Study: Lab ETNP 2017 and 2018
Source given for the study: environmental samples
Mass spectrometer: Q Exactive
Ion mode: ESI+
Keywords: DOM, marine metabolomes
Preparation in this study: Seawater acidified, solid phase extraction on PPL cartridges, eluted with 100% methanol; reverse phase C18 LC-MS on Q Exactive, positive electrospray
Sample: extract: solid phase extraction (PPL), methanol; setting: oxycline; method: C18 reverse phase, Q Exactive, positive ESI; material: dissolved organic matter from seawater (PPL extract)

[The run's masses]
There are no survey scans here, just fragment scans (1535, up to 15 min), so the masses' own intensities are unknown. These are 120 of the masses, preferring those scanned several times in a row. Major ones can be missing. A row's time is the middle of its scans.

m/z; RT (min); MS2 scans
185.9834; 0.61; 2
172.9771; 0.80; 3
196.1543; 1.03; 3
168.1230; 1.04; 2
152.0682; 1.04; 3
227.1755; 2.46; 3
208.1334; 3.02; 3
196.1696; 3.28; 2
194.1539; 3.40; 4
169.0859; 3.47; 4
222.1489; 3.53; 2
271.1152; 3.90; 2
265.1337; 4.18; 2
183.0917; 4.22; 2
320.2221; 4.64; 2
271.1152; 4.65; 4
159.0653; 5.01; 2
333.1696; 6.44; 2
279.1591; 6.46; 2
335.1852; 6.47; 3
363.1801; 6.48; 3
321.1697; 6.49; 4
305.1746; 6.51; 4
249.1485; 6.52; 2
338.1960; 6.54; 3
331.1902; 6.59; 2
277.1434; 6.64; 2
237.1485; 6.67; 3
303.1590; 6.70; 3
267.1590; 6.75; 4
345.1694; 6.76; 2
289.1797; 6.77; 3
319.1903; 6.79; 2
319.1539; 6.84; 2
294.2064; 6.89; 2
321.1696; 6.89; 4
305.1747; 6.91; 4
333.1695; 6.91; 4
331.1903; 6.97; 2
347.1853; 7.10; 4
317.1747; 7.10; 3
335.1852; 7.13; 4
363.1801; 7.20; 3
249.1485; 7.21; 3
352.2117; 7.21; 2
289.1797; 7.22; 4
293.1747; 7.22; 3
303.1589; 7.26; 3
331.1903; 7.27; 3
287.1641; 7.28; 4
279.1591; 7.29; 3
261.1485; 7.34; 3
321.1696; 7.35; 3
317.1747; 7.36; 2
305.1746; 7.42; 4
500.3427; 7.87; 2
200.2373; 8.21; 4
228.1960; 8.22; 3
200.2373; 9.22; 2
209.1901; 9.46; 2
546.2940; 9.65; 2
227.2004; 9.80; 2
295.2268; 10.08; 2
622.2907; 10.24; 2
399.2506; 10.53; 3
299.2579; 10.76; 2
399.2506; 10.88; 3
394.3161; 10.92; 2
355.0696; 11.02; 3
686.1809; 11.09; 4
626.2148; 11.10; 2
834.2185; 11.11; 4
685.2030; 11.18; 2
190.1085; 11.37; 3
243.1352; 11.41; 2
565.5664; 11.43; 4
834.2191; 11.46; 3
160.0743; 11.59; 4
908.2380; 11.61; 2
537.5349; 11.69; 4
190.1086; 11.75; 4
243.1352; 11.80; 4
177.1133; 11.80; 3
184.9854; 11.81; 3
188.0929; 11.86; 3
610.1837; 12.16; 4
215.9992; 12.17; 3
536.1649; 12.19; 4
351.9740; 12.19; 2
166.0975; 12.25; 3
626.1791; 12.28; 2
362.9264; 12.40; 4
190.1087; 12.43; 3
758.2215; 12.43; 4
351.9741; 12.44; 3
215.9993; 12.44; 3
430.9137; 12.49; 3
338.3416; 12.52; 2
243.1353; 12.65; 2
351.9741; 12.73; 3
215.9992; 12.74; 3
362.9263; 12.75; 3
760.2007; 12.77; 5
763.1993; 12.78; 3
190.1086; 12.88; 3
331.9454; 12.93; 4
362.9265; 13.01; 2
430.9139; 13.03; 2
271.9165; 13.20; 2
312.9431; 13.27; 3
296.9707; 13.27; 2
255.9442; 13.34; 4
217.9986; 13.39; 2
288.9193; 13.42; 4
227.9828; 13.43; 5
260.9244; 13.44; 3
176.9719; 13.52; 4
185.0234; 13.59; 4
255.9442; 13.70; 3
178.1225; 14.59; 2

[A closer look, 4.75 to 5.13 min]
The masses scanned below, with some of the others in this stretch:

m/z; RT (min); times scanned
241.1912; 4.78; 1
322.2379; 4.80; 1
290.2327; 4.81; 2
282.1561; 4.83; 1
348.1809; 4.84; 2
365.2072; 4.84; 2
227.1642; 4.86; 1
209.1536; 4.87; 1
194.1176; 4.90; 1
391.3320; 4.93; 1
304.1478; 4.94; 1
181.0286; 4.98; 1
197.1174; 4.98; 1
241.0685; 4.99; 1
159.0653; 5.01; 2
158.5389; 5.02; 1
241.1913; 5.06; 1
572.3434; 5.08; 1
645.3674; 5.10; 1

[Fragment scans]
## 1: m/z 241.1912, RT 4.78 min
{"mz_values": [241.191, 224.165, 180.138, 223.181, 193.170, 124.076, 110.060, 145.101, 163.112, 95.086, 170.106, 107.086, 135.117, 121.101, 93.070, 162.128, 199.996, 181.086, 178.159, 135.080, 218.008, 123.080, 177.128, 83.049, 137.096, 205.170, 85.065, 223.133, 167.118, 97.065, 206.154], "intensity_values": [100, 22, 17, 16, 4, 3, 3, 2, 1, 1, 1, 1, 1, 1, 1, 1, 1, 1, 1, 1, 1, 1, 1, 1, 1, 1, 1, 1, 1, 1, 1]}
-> Ion formula C13H25N2O2+; adduct and structure open.
Peak formulas, by exact mass:
93.070 = C7H9+
95.086 = C7H11+
107.086 = C8H11+
110.060 = C6H8NO+
121.101 = C9H13+
124.076 = C7H10NO+
135.117 = C10H15+
145.101 = C11H13+
162.128 = C11H16N+
163.112 = C11H15O+
180.138 = C11H18NO+
193.170 = C12H21N2+
223.181 = C13H23N2O+
224.165 = C13H22NO2+
241.191 = C13H25N2O2+ (precursor)

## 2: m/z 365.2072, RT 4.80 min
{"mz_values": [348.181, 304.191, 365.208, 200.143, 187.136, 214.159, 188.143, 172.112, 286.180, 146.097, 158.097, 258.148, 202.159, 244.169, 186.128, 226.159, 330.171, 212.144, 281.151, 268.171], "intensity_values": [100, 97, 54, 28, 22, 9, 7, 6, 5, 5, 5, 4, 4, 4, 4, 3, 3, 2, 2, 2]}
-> Ion formula C19H29N2O5+; adduct and structure open.
Peak formulas, by exact mass:
146.097 = C10H12N+
158.097 = C11H12N+
172.112 = C12H14N+
187.136 = C13H17N+•
188.143 = C13H18N+
200.143 = C14H18N+
214.159 = C15H20N+
258.148 = C16H20NO2+
286.180 = C18H24NO2+
304.191 = C18H26NO3+
348.181 = C19H26NO5+
365.208 = C19H29N2O5+ (precursor)

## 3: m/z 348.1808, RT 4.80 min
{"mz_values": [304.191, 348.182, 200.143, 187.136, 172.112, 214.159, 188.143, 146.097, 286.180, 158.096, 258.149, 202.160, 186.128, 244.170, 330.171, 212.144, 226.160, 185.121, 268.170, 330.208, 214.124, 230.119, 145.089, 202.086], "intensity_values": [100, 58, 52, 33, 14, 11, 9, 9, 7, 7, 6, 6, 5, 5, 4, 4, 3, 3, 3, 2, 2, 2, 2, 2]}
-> Tentative composition C19H26NO5+.
Peak formulas, by exact mass:
146.097 = C10H12N+
158.096 = C11H12N+
172.112 = C12H14N+
186.128 = C13H16N+
187.136 = C13H17N+•
188.143 = C13H18N+
200.143 = C14H18N+
202.160 = C14H20N+
214.159 = C15H20N+
244.170 = C16H22NO+
258.149 = C16H20NO2+
286.180 = C18H24NO2+
304.191 = C18H26NO3+
330.171 = C19H24NO4+
348.182 = C19H26NO5+ (precursor)

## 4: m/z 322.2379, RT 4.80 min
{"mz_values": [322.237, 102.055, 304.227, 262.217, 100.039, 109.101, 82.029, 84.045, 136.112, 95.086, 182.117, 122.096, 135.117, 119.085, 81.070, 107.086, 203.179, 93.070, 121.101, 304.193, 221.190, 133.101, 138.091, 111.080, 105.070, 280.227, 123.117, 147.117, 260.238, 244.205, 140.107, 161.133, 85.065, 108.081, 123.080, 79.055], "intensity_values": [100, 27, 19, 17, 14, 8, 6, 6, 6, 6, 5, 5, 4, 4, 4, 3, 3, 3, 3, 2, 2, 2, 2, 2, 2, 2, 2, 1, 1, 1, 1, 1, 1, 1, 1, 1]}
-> Ion formula C19H32NO3+; adduct and structure open.
Peak formulas, by exact mass:
79.055 = C6H7+
81.070 = C6H9+
82.029 = C4H4NO+
84.045 = C4H6NO+
85.065 = C5H9O+
93.070 = C7H9+
95.086 = C7H11+
100.039 = C4H6NO2+
102.055 = C4H8NO2+
105.070 = C8H9+
107.086 = C8H11+
108.081 = C7H10N+
109.101 = C8H13+
111.080 = C7H11O+
119.085 = C9H11+
121.101 = C9H13+
122.096 = C8H12N+
123.080 = C8H11O+
123.117 = C9H15+
133.101 = C10H13+
135.117 = C10H15+
136.112 = C9H14N+
138.091 = C8H12NO+
140.107 = C8H14NO+
147.117 = C11H15+
161.133 = C12H17+
182.117 = C10H16NO2+
203.179 = C15H23+
221.190 = C15H25O+
244.205 = C17H26N+
260.238 = C18H30N+
262.217 = C17H28NO+
280.227 = C17H30NO2+
304.227 = C19H30NO2+
322.237 = C19H32NO3+ (precursor)

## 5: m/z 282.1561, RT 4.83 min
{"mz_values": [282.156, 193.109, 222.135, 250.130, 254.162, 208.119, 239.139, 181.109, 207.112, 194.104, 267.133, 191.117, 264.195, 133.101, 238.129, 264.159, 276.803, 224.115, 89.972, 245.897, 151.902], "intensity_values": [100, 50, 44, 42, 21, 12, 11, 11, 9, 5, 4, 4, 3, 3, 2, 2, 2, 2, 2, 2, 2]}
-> Likely formula C12H19N5O3 ([M+H]+, ion C12H20N5O3+).
Peak formulas, by exact mass:
181.109 = C8H13N4O+
193.109 = C9H13N4O+
194.104 = C8H12N5O+
207.112 = C9H13N5O+•
208.119 = C9H14N5O+
222.135 = C10H16N5O+
224.115 = C9H14N5O2+
238.129 = C10H16N5O2+
250.130 = C11H16N5O2+
254.162 = C11H20N5O2+
282.156 = C12H20N5O3+ (precursor)

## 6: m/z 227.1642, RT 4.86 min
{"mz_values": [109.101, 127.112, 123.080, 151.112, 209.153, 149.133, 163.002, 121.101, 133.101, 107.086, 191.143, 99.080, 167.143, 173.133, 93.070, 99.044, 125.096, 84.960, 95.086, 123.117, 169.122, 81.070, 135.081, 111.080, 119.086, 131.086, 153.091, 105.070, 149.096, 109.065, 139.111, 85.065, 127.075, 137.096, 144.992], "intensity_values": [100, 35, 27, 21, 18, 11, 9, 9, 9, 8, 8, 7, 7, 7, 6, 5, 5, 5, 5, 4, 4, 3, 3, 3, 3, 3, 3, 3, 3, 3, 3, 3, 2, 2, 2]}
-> Ion formula C13H23O3+; adduct and structure open.
Peak formulas, by exact mass:
93.070 = C7H9+
95.086 = C7H11+
99.044 = C5H7O2+
99.080 = C6H11O+
107.086 = C8H11+
109.101 = C8H13+
121.101 = C9H13+
123.080 = C8H11O+
123.117 = C9H15+
125.096 = C8H13O+
127.112 = C8H15O+
133.101 = C10H13+
149.133 = C11H17+
151.112 = C10H15O+
167.143 = C11H19O+
173.133 = C13H17+
191.143 = C13H19O+
209.153 = C13H21O2+

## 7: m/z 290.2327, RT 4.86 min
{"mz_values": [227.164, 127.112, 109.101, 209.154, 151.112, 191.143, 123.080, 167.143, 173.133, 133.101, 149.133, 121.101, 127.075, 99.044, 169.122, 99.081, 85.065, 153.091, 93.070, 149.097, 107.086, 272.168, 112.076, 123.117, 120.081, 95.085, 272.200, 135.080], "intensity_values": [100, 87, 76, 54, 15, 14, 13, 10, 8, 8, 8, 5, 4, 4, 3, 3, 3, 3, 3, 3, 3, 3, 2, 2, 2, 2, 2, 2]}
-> Tentative composition C15H32NO4+.
Peak formulas, by exact mass:
99.044 = C5H7O2+
109.101 = C8H13+
121.101 = C9H13+
123.080 = C8H11O+
127.075 = C7H11O2+
127.112 = C8H15O+
133.101 = C10H13+
149.133 = C11H17+
151.112 = C10H15O+
173.133 = C13H17+
191.143 = C13H19O+
209.154 = C13H21O2+
227.164 = C13H23O3+

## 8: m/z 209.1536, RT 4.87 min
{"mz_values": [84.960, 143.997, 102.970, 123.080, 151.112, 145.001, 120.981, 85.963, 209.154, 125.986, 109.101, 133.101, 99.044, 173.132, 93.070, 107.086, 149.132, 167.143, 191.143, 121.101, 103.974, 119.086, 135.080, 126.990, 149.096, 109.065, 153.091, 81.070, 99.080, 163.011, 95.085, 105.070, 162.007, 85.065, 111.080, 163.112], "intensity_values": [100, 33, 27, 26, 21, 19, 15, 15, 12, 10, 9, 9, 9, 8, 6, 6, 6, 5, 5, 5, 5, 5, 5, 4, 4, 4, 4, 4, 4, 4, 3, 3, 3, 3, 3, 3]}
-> Ion formula C13H21O2+; adduct and structure open. A better scan would help confirm this. Much of the strong signal is not assigned to this ion.

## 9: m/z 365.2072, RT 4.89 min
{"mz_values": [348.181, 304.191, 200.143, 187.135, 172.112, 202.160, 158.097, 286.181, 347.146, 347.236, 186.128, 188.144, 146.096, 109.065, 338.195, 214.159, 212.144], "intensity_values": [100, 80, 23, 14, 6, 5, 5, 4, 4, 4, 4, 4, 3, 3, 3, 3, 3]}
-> Ion formula C19H29N2O5+; adduct and structure open.
Peak formulas, by exact mass:
158.097 = C11H12N+
172.112 = C12H14N+
187.135 = C13H17N+•
200.143 = C14H18N+
202.160 = C14H20N+
286.181 = C18H24NO2+
304.191 = C18H26NO3+
348.181 = C19H26NO5+

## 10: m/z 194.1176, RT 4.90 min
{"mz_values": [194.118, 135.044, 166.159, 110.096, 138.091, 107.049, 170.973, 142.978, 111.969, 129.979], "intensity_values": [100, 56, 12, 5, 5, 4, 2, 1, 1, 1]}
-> Ion formula C11H16NO2+; adduct and structure open.
Peak formulas, by exact mass:
107.049 = C7H7O+
110.096 = C7H12N+
135.044 = C8H7O2+
138.091 = C8H12NO+
194.118 = C11H16NO2+ (precursor)

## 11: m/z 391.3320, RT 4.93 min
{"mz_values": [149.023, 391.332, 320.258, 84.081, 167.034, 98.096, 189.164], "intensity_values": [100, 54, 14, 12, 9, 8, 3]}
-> Small ions: 98.096 C6H12N+, 84.081 C5H10N+. No formula scored well. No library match.

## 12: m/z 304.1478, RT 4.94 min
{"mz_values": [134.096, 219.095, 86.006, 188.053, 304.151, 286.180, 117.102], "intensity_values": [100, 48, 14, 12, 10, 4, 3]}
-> Likely formula C16H21N3OS ([M+H]+, ion C16H22N3OS+).
Structure candidates for C16H21N3OS [M+H]+, most likely first:
CNC(C)C(=O)N(C)C(Cc1ccccc1)c1nccs1 (in silico), p=0.11
none of these, p=0.89
Peak formulas, by exact mass:
86.006 = C3H4NS+
134.096 = C9H12N+
188.053 = C11H10NS+
219.095 = C12H15N2S+
304.151 = C16H22N3OS+ (precursor)

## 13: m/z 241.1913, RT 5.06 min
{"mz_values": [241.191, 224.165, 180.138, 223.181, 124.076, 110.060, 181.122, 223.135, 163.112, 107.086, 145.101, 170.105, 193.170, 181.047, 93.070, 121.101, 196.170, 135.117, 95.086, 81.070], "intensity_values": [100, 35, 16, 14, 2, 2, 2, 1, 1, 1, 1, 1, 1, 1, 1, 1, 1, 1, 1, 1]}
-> Ion formula C13H25N2O2+; adduct and structure open.
Peak formulas, by exact mass:
110.060 = C6H8NO+
124.076 = C7H10NO+
180.138 = C11H18NO+
181.122 = C11H17O2+
223.181 = C13H23N2O+
224.165 = C13H22NO2+
241.191 = C13H25N2O2+ (precursor)

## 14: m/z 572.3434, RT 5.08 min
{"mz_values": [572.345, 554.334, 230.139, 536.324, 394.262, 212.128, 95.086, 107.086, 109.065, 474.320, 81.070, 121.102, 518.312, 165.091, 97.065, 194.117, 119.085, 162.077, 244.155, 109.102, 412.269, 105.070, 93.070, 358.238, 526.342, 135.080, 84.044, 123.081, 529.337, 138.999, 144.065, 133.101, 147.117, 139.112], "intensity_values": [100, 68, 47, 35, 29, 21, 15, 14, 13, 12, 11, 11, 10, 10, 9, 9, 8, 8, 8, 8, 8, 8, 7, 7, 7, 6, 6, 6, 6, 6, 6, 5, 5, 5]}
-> Ion formula C29H50NO10+; adduct and structure open.
Peak formulas, by exact mass:
81.070 = C6H9+
84.044 = C4H6NO+
93.070 = C7H9+
95.086 = C7H11+
97.065 = C6H9O+
105.070 = C8H9+
107.086 = C8H11+
109.065 = C7H9O+
109.102 = C8H13+
119.085 = C9H11+
121.102 = C9H13+
123.081 = C8H11O+
133.101 = C10H13+
135.080 = C9H11O+
139.112 = C9H15O+
144.065 = C6H10NO3+
147.117 = C11H15+
162.077 = C6H12NO4+
165.091 = C10H13O2+
194.117 = C11H16NO2+
212.128 = C11H18NO3+
230.139 = C11H20NO4+
244.155 = C12H22NO4+
412.269 = C22H38NO6+
474.320 = C28H44NO5+
518.312 = C29H44NO7+
529.337 = C28H49O9+
536.324 = C29H46NO8+
554.334 = C29H48NO9+
572.345 = C29H50NO10+ (precursor)

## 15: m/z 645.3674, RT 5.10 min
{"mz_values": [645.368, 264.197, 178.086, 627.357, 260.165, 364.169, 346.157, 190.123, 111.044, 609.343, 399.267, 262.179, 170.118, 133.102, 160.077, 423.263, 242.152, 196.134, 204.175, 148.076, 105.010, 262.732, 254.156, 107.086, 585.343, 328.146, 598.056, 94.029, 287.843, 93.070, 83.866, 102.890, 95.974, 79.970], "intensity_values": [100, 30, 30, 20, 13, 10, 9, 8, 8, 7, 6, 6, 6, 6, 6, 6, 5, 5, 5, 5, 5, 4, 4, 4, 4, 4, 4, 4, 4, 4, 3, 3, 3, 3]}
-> Mass differences fit H2O to 627.357. Small ions: 170.118 C9H16NO2+, 133.102 C10H13+, 111.044 C6H7O2+, 107.086 C8H11+, 94.029 C5H4NO+, 93.070 C7H9+. No formula scored well. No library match.

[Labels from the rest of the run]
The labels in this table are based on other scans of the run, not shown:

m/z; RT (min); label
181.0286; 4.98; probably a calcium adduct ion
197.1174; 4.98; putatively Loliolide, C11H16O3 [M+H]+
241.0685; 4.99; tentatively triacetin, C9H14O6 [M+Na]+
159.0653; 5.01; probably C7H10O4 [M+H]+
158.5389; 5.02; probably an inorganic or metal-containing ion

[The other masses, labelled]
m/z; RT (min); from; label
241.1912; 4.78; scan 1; C13H25N2O2+
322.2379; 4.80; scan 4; C19H32NO3+
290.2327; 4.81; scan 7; tentatively C15H32NO4+
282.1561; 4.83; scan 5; probably C12H19N5O3 [M+H]+
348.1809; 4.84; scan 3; tentatively C19H26NO5+
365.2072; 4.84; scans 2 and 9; C19H29N2O5+
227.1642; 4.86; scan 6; C13H23O3+
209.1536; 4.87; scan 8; probably C13H21O2+ (the spectrum may be mixed)
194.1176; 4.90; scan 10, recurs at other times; C11H16NO2+ (perhaps background, or a peak's tail)
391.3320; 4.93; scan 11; no label
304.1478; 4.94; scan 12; probably C16H21N3OS [M+H]+
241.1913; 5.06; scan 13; C13H25N2O2+
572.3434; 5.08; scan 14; C29H50NO10+
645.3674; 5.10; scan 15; no label